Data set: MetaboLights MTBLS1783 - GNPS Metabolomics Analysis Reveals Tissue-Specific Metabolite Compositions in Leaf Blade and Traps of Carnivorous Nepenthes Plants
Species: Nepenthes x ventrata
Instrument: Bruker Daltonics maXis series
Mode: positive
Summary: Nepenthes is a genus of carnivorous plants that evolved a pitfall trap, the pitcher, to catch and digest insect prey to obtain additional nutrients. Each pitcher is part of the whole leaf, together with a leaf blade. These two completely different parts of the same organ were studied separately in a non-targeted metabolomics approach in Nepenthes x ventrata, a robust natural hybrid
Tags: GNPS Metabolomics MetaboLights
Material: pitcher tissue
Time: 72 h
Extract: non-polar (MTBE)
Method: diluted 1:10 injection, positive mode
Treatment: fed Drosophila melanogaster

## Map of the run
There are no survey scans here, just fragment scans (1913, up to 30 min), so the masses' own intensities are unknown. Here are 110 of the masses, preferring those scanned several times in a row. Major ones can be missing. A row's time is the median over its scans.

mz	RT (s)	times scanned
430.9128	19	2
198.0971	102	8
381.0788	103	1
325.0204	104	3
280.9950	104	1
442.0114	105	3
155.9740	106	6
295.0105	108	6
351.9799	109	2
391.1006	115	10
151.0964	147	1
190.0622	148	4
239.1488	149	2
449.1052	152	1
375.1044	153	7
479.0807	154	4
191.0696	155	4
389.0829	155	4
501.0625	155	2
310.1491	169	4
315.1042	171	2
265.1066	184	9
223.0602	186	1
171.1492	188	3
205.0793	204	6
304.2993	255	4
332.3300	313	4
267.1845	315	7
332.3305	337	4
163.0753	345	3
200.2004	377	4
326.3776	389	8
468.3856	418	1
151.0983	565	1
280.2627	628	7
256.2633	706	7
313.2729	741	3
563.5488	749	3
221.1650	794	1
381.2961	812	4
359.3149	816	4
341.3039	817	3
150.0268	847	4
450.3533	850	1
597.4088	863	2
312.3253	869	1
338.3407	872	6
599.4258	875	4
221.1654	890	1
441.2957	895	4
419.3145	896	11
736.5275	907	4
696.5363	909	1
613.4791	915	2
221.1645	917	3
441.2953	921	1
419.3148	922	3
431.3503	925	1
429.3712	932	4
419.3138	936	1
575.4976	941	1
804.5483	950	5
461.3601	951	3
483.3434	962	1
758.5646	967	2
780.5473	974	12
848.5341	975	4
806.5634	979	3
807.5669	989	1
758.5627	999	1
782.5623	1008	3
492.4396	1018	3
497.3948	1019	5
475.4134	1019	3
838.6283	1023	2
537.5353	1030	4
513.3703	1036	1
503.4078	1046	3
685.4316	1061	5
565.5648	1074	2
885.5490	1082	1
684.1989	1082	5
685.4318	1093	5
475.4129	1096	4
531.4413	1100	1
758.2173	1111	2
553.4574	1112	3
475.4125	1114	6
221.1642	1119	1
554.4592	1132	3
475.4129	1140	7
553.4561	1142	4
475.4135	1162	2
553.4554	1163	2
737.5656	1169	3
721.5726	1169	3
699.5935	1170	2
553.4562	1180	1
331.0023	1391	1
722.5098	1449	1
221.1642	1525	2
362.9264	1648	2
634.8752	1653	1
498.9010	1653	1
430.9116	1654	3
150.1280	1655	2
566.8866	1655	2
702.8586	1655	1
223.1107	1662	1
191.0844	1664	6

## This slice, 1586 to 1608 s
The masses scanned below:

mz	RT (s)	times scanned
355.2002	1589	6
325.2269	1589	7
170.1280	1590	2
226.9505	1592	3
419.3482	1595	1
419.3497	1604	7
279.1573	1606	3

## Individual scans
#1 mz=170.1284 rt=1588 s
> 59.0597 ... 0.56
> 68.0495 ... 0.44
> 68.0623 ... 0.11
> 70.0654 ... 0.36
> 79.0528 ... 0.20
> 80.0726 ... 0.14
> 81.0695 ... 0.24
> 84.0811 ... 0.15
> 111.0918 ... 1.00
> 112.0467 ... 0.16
C8H16N3O+; most likely C8H15N3O as [M+H]+. No structure assigned. Estimated probability 0.78.

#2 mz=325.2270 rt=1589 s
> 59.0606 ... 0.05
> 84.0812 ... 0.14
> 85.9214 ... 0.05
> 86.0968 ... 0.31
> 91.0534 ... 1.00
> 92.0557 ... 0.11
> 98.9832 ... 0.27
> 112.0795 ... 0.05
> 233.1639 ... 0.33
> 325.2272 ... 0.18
[M]+ of C21H29N2O, probably Denatonium, CC[N+](CC)(CC(=O)Nc1c(C)cccc1C)Cc1ccccc1. Estimated probability 0.86. Likely class: Carboxylic acids and derivatives.
Possible structures for C21H29N2O [M]+ (probability):
- Denatonium, CC[N+](CC)(CC(=O)Nc1c(C)cccc1C)Cc1ccccc1, p=86%
- none of these, p=14%

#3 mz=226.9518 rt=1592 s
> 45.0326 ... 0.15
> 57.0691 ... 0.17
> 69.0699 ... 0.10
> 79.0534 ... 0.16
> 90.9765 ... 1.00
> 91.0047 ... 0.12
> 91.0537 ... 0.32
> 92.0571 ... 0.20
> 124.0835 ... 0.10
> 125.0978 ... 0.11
No confident match or formula.

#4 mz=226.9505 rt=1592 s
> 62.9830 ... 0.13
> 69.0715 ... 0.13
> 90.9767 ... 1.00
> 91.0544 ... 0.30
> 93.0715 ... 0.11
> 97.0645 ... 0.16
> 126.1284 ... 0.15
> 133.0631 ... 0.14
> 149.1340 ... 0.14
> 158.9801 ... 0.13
No annotation.

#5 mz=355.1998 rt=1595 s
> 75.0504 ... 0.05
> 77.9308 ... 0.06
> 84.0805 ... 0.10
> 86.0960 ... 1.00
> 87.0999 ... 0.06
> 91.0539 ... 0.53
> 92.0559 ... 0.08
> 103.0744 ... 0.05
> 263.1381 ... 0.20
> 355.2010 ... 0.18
Ranked ion formulas (unconfirmed): C21H27N2O3+ 0.41. Small ions: 91.0539 C7H7+, 86.0960 C5H12N+, 84.0805 C5H10N+. Commonly read as 91.0539 (benzyl or tropylium), 86.0960 (leucine or isoleucine immonium), though other structures fit.

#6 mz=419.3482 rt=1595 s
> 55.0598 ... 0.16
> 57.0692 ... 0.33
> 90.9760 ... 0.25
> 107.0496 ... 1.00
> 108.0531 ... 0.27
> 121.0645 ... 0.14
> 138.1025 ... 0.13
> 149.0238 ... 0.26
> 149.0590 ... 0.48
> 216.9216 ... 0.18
Small ions: 138.1025 C7H12N3+, 121.0645 C8H9O+, 107.0496 C7H7O+, 57.0692 C4H9+.

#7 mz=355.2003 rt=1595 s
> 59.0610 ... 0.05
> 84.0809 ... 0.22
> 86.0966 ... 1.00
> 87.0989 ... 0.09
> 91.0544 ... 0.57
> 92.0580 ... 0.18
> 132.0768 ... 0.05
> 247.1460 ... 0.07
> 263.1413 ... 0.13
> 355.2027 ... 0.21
Small ions: 91.0544 C7H7+, 86.0966 C5H12N+, 84.0809 C5H10N+. Commonly read as 91.0544 (benzyl or tropylium), 86.0966 (leucine or isoleucine immonium), 84.0809 (lysine or pipecolate immonium), though other structures fit.

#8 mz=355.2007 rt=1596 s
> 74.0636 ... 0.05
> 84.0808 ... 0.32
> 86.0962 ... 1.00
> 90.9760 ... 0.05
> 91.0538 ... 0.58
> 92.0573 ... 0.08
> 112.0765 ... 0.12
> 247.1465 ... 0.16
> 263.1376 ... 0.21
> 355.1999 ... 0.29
Ranked ion formulas (unconfirmed): C21H27N2O3+ 0.80. If right, neutral C21H26N2O3, [M+H]+. Small ions: 91.0538 C7H7+, 86.0962 C5H12N+, 84.0808 C5H10N+. Commonly read as 91.0538 (benzyl or tropylium), 86.0962 (leucine or isoleucine immonium), 84.0808 (lysine or pipecolate immonium), though other structures fit.

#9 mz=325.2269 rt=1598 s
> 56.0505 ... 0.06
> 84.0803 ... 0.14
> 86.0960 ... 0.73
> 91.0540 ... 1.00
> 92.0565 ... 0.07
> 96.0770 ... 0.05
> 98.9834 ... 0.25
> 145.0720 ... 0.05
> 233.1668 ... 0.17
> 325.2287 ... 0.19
[M]+ of C21H29N2O, probably Denatonium, CC[N+](CC)(CC(=O)Nc1c(C)cccc1C)Cc1ccccc1. Estimated probability 0.84. Likely class: Carboxylic acids and derivatives. This scan alone may not settle the call.
Possible structures for C21H29N2O [M]+ (probability):
- Denatonium, CC[N+](CC)(CC(=O)Nc1c(C)cccc1C)Cc1ccccc1, p=84%
- none of these, p=16%

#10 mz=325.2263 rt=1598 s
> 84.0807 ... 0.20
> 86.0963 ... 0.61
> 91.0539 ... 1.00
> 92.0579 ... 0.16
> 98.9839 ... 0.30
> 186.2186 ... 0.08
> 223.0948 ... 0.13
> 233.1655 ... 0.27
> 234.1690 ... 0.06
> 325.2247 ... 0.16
[M]+ of C21H29N2O, probably Denatonium, CC[N+](CC)(CC(=O)Nc1c(C)cccc1C)Cc1ccccc1. Estimated probability 0.84. Likely class: Carboxylic acids and derivatives. This scan alone may not settle the call.
Possible structures for C21H29N2O [M]+ (probability):
- Denatonium, CC[N+](CC)(CC(=O)Nc1c(C)cccc1C)Cc1ccccc1, p=84%
- none of these, p=16%

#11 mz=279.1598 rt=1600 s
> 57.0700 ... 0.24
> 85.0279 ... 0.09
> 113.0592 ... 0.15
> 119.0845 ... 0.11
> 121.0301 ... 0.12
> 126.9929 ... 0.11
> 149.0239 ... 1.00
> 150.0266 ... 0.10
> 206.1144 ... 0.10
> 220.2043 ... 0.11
Small ions: 85.0279 C4H5O2+, 57.0700 C4H9+.

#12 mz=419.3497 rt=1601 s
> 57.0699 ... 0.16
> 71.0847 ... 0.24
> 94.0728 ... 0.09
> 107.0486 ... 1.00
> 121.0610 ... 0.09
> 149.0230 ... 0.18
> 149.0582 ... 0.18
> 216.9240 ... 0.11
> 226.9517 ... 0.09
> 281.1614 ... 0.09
C27H47O3+; most likely C27H46O3 as [M+H]+. No structure assigned. This scan alone may not settle the call. Estimated probability 0.91.
Possible structures for C27H46O3 [M+H]+ (probability):
- octadecyl 3-(4-hydroxyphenyl)propanoate, CCCCCCCCCCCCCCCCCCOC(=O)CCc1ccc(O)cc1, p=39%
- none of these, p=61%

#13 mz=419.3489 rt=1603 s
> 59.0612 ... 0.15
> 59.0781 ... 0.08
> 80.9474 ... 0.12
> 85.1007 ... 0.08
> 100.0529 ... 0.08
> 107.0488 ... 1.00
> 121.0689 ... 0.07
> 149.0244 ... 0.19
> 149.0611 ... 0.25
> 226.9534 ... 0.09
C27H47O3+; most likely C27H46O3 as [M+H]+. No structure assigned. Estimated probability 0.90. Likely class: Fatty Acyls. This scan alone may not settle the call.
Possible structures for C27H46O3 [M+H]+ (probability):
- octadecyl 3-(4-hydroxyphenyl)propanoate, CCCCCCCCCCCCCCCCCCOC(=O)CCc1ccc(O)cc1, p=29%
- none of these, p=71%

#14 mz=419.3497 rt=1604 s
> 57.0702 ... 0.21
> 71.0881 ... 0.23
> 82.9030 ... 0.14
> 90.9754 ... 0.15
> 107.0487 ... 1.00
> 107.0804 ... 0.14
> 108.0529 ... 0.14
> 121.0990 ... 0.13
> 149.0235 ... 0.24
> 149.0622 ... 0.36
The ion is C27H47O3+. This scan alone may not settle the call. Some main peaks are unassigned, so the spectrum may be mixed.

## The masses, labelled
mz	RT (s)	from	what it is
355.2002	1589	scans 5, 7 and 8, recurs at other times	unknown (perhaps background, or a peak's tail)
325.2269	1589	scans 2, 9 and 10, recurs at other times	likely Denatonium, C21H29N2O [M]+, usually a lab contaminant (perhaps background, or a peak's tail)
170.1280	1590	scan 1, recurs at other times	probably C8H15N3O [M+H]+ (perhaps background, or a peak's tail)
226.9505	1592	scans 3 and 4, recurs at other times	unknown (perhaps background, or a peak's tail)
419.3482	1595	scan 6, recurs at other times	unknown (perhaps background, or a peak's tail)
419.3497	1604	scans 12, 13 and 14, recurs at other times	probably C27H46O3 [M+H]+ (perhaps background, or a peak's tail)
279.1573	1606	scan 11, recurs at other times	unknown (perhaps background, or a peak's tail)